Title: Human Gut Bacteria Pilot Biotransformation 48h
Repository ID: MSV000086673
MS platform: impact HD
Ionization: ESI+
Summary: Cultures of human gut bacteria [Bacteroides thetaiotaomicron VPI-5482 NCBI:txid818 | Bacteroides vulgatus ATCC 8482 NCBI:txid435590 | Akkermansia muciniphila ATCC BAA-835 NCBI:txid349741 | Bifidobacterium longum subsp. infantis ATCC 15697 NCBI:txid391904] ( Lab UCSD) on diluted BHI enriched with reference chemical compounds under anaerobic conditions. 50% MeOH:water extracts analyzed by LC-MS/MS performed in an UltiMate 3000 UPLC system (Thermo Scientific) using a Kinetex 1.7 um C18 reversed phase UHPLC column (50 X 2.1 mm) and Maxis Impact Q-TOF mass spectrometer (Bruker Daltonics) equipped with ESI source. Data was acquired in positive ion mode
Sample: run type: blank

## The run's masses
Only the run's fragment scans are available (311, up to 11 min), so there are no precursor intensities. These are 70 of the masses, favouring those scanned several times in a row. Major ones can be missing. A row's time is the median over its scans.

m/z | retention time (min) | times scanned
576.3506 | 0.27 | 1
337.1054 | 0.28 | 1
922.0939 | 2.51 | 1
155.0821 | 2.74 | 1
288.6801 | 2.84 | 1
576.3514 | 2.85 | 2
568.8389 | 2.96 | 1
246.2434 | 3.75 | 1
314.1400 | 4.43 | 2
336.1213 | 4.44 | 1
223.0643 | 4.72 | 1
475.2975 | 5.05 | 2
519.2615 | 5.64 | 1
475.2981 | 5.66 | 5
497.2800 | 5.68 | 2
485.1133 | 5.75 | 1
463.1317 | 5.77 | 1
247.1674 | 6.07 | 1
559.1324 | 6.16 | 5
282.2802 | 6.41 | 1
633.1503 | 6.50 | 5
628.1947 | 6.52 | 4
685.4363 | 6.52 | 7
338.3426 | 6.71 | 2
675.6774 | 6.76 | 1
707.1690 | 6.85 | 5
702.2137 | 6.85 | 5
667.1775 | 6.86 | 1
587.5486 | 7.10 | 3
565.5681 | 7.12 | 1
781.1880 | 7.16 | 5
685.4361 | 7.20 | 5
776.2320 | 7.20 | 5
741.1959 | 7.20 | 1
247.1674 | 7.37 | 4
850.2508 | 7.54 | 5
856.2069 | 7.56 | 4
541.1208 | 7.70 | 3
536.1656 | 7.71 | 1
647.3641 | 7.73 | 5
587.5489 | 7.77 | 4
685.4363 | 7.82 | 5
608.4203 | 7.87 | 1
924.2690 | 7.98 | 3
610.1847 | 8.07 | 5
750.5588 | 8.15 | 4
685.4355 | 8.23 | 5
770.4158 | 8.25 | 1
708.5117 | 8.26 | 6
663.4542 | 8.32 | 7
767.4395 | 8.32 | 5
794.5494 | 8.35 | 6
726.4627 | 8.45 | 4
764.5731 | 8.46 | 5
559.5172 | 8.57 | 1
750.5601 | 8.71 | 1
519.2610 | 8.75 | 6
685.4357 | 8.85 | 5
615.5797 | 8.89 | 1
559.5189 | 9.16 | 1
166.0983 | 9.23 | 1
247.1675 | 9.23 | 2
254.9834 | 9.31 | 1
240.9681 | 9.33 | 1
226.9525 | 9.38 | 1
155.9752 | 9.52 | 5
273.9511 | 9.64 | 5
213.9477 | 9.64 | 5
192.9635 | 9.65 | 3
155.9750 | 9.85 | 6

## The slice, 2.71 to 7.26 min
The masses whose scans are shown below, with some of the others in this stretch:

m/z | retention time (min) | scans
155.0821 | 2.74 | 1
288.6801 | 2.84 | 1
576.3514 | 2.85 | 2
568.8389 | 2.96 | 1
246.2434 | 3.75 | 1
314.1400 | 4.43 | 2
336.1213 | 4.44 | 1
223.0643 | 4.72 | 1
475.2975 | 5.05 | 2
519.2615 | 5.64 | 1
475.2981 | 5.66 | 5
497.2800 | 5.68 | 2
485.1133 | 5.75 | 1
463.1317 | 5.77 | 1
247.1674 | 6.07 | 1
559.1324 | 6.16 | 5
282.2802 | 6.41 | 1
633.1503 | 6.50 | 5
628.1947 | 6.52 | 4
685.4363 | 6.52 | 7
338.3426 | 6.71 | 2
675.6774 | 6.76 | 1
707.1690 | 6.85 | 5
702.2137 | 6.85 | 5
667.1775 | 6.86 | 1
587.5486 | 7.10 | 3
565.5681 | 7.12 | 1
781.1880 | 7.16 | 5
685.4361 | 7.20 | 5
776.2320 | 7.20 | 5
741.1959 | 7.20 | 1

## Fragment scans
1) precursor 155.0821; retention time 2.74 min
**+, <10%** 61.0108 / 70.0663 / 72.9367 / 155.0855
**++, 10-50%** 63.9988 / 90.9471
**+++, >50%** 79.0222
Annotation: Likely formula C7H10N2O2 ([M+H]+, ion C7H11N2O2+). Much of the strong signal is not assigned to this ion.

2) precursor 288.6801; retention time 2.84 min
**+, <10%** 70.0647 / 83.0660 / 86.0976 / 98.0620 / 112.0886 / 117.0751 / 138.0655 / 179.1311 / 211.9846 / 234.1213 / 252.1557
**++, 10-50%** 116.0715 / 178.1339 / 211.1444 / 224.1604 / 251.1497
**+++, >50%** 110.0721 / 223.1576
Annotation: By mass alone: 86.0976 C5H12N+, 70.0647 C4H8N+.

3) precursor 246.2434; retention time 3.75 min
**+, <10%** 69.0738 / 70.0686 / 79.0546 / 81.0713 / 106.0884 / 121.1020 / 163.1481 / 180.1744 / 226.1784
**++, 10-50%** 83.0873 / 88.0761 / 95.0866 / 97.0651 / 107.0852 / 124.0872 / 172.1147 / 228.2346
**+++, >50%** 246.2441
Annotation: The ion is C14H32NO2+.

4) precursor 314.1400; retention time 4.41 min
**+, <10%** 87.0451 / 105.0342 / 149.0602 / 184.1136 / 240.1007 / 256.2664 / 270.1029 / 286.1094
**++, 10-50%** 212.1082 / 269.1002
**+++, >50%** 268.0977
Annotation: [M+H]+ of C18H19NO4: Coumarin 314, CCOC(=O)c1cc2cc3c4c(c2oc1=O)CCCN4CCC3, or an isomer much like it. Class: Coumarins and derivatives.
Structure candidates for C18H19NO4 [M+H]+, most likely first: Coumarin 314, CCOC(=O)c1cc2cc3c4c(c2oc1=O)CCCN4CCC3 0.45; not listed 0.55
Fragment ions: 286.1094 = C16H16NO4+ (C2H4 lost); 268.0977 = C16H14NO3+ (C2H6O lost); 212.1082 = C14H14NO+ (C4H6O3 lost); 184.1136 = C13H14N+ (C5H6O4 lost)

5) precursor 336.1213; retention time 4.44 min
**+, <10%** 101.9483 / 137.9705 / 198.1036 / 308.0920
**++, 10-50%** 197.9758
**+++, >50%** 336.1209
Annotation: Comes out with scan 4, and the two masses fit one molecule, C18H19NO4, as [M+H]+ there and [M+Na]+ here. That would make the ion C18H19NNaO4+.

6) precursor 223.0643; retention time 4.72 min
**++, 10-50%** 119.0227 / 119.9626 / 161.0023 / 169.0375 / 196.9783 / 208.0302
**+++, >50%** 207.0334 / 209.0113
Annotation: Reads as metal adduct ion.

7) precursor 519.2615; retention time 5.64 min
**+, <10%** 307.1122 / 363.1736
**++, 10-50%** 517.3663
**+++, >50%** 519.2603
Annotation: Tentative composition C24H40N4NaO5S+. This ion alone may not settle the call.

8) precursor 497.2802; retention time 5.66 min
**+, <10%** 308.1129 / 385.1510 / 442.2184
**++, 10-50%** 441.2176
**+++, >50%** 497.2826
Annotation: Tentatively Cc1c(C)c(S(=O)(=O)NC(N)=NCCCC(N)C(=O)OC(C)(C)C)c(C)c2c1OC(C)(C)CC2 (C24H40N4O5S, [M+H]+). This scan alone may not settle the call.
Structure candidates for C24H40N4O5S [M+H]+, most likely first: Cc1c(C)c(S(=O)(=O)NC(N)=NCCCC(N)C(=O)OC(C)(C)C)c(C)c2c1OC(C)(C)CC2 0.61; not listed 0.39
Fragment ions: 497.2826 = C24H41N4O5S+ precursor; 441.2176 = C20H33N4O5S+ (C4H8 lost)

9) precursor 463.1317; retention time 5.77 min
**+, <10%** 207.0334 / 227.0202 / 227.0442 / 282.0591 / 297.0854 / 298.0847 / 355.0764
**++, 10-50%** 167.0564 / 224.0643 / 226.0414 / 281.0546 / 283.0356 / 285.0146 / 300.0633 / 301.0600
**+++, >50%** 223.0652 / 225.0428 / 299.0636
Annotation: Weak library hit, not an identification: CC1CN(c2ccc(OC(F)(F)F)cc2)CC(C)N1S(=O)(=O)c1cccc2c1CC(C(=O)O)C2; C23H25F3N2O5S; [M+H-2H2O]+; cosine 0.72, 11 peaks.

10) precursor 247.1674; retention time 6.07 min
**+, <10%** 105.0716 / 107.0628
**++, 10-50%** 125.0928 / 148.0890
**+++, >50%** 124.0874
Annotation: Tentative composition C12H19N6+. This scan alone may not settle the call.
Fragment ions: 124.0874 = C6H10N3+ (C6H9N3 lost)

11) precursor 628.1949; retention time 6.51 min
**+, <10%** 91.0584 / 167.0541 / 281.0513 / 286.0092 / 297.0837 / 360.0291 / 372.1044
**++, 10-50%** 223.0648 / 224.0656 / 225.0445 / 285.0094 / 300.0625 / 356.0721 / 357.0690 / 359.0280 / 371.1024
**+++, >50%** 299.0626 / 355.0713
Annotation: Reads as siloxane background ion.

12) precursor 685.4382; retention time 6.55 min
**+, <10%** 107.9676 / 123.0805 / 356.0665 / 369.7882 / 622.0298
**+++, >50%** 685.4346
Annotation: Tentative composition C42H63NaO4P+. This ion alone may not settle the call.

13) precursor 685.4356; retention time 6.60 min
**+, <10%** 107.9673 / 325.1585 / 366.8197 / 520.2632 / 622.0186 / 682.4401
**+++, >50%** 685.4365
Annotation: Tentative composition C42H63NaO4P+. This ion alone may not settle the call.

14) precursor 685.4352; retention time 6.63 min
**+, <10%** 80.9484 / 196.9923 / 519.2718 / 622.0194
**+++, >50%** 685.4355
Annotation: Tentative composition C42H63NaO4P+. This ion alone may not settle the call.

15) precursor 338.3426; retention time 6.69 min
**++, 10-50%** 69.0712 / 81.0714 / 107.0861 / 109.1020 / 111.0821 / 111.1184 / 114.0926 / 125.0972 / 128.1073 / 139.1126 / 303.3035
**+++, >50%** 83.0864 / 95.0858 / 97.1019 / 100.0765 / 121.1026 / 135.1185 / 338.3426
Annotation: Likely formula C22H43NO ([M+H]+, ion C22H44NO+). Class: Fatty Acyls.
Fragment ions: 338.3426 = C22H44NO+ precursor; 303.3035 = C22H39+ (H2O + NH3 lost); 139.1126 = C9H15O+ (C13H29N lost); 135.1185 = C10H15+; 128.1073 = C7H14NO+; 125.0972 = C8H13O+; 121.1026 = C9H13+; 114.0926 = C6H12NO+; 111.1184 = C8H15+; 109.1020 = C8H13+; 107.0861 = C8H11+; 100.0765 = C5H10NO+; 97.1019 = C7H13+; 95.0858 = C7H11+; 83.0864 = C6H11+; 81.0714 = C6H9+; 69.0712 = C5H9+

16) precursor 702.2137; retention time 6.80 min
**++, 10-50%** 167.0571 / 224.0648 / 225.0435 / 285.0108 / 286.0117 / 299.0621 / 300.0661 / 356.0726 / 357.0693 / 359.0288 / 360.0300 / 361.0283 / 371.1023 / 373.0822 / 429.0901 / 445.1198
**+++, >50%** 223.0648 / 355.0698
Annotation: Reads as siloxane background ion.

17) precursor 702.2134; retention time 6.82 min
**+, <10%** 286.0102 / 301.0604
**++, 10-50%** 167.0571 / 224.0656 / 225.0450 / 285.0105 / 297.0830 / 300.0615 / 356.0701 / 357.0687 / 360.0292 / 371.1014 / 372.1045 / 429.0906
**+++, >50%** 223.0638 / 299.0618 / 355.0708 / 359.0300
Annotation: Reads as siloxane background ion.

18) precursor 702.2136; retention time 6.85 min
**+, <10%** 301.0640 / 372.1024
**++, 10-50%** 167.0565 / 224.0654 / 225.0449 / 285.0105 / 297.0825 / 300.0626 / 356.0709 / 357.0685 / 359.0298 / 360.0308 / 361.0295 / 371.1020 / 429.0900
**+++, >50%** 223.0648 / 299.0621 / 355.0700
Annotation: Reads as siloxane background ion.

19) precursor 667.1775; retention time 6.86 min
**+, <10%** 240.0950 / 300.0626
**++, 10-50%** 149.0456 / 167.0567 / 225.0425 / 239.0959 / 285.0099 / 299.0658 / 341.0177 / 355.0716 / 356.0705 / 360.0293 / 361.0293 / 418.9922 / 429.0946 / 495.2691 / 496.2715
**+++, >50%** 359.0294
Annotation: Reads as siloxane background ion.

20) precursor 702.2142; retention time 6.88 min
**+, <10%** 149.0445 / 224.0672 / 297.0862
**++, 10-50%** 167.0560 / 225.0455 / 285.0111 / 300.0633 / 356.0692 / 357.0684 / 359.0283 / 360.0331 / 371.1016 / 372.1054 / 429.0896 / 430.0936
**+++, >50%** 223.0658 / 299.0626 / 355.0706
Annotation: Reads as siloxane background ion.

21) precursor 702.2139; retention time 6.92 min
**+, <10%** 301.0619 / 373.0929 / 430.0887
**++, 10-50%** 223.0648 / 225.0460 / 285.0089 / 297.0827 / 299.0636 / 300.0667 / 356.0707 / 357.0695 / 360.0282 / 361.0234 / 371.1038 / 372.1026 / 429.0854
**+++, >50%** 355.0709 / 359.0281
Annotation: Reads as siloxane background ion.

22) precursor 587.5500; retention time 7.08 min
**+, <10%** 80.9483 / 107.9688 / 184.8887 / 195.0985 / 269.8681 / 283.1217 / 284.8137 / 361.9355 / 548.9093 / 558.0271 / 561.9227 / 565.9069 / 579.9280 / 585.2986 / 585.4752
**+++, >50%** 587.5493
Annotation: Reads as inorganic or metal-containing ion. This scan alone may not settle the call.

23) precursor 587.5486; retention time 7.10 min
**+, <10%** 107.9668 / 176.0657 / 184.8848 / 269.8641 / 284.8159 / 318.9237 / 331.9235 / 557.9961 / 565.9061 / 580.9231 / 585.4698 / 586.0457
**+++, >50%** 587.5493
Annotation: The ion is C36H72N2NaO2+. This ion alone may not settle the call.

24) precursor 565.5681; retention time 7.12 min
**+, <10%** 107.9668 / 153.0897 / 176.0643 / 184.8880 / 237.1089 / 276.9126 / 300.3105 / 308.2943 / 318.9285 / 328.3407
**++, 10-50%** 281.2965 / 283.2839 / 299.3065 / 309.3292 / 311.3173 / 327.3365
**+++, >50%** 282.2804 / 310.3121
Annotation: Likely N-[2-(hexadecanoylamino)ethyl]octadecanamide, CCCCCCCCCCCCCCCCCC(=O)NCCNC(=O)CCCCCCCCCCCCCCC or a close isomer (C36H72N2O2, [M+H]+). Class: Fatty Acyls.
Fragment ions: 327.3365 = C20H43N2O+; 310.3121 = C20H40NO+; 309.3292 = C20H41N2+; 299.3065 = C18H39N2O+; 282.2804 = C18H36NO+; 281.2965 = C18H37N2+

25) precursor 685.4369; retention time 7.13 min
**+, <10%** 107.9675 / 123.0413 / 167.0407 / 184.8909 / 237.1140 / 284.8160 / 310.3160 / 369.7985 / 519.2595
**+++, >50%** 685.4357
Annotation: Reads as siloxane background ion. This scan alone may not settle the call.

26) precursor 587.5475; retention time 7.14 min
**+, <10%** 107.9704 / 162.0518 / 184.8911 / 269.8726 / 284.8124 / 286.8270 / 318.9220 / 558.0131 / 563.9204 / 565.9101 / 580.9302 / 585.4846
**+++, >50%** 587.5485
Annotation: Elutes with scan 24, and the two masses fit one molecule, C36H72N2O2, as [M+H]+ there and [M+Na]+ here. From this scan alone: Reads as inorganic or metal-containing ion. This scan alone may not settle the call.

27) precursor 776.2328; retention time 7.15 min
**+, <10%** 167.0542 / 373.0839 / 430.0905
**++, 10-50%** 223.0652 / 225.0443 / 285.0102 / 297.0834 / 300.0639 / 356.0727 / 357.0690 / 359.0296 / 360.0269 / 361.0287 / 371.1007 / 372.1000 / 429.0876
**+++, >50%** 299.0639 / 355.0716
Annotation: Reads as siloxane background ion.

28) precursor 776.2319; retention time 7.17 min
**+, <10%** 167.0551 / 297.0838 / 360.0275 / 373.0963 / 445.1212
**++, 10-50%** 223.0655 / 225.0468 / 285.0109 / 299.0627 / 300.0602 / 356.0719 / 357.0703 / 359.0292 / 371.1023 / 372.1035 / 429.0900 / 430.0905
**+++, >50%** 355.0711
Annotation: Reads as siloxane background ion.

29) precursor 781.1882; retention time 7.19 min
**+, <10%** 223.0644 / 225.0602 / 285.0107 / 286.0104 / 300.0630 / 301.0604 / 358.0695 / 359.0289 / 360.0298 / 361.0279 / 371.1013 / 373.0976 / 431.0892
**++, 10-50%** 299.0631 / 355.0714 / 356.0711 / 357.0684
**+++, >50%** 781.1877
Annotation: Reads as siloxane background ion. This scan alone may not settle the call.

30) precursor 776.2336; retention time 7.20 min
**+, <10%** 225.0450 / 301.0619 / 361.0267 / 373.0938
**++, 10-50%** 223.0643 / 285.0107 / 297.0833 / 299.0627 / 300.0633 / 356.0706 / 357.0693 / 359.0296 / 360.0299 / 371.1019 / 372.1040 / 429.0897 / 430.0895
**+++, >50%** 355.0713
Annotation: Reads as siloxane background ion.

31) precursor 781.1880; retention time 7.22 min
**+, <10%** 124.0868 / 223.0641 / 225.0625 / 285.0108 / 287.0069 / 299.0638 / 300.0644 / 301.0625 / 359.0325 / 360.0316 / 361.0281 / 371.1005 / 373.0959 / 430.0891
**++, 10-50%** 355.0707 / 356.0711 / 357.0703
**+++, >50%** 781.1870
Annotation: Reads as siloxane background ion. This scan alone may not settle the call.

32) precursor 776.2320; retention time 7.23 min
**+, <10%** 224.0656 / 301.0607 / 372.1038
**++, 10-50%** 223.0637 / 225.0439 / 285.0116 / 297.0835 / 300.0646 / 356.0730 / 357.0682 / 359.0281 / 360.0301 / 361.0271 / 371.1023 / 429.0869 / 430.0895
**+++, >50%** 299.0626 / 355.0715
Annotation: Reads as siloxane background ion.

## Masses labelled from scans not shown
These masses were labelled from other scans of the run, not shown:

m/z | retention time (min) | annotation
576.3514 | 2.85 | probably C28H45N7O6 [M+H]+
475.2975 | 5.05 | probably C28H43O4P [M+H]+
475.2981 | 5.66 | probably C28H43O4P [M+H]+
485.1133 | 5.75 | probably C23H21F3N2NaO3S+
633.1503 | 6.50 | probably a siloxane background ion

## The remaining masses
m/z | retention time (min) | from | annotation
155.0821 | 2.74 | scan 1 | probably C7H10N2O2 [M+H]+ (the spectrum may be mixed)
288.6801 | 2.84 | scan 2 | unknown
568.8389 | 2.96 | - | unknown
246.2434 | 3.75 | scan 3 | probably C14H32NO2+
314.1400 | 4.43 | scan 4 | Coumarin 314 or an isomer, C18H19NO4 [M+H]+, usually a lab contaminant
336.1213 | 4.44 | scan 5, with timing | probably [M+Na]+ of the molecule that gives 314.1400 (Coumarin 314 or an isomer), usually a lab contaminant
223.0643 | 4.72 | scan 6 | probably a metal adduct ion
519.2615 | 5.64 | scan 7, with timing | probably [M+Na]+ of the molecule that gives 497.2800 (C24H40N4O5S)
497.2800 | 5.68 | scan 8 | tentatively Cc1c(C)c(S(=O)(=O)NC(N)=NCCCC(N)C(=O)OC(C)(C)C)c(C)c2c1OC(C)(C)CC2, C24H40N4O5S [M+H]+
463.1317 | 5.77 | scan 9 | unknown
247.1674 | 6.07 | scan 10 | tentatively C12H19N6+
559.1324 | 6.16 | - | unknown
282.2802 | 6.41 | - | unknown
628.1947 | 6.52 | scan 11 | probably a siloxane background ion
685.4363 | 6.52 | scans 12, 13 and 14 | tentatively C42H63NaO4P+
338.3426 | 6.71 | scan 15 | probably C22H43NO [M+H]+
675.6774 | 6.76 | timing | probably [2M+H]+ of the molecule that gives 338.3426 (C22H43NO)
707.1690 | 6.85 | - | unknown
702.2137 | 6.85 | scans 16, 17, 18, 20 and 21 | probably a siloxane background ion
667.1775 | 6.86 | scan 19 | probably a siloxane background ion
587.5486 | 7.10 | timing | probably [M+Na]+ of the molecule that gives 565.5681 (likely N-[2-(hexadecanoylamino)ethyl]octadecanamide or an isomer), usually a lab contaminant
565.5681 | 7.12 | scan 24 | likely N-[2-(hexadecanoylamino)ethyl]octadecanamide or an isomer, C36H72N2O2 [M+H]+, usually a lab contaminant
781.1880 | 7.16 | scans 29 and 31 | probably a siloxane background ion
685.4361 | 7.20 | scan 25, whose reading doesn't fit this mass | unknown
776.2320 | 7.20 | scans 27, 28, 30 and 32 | probably a siloxane background ion
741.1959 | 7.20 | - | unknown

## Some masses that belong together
- At 4.43 min, 2 masses probably come from one molecule, Coumarin 314 or an isomer (C18H19NO4), usually a lab contaminant: 314.1400 [M+H]+ and 336.1213 [M+Na]+.
- At 5.68 min, 2 masses probably come from one molecule, tentatively Cc1c(C)c(S(=O)(=O)NC(N)=NCCCC(N)C(=O)OC(C)(C)C)c(C)c2c1OC(C)(C)CC2 (C24H40N4O5S): 497.2800 [M+H]+ and 519.2615 [M+Na]+.
- At 6.71 min, 2 masses probably come from one molecule, C22H43NO: 338.3426 [M+H]+ and 675.6774 [2M+H]+.
- At 7.12 min, 2 masses probably come from one molecule, likely N-[2-(hexadecanoylamino)ethyl]octadecanamide or an isomer (C36H72N2O2), usually a lab contaminant: 565.5681 [M+H]+ and 587.5486 [M+Na]+.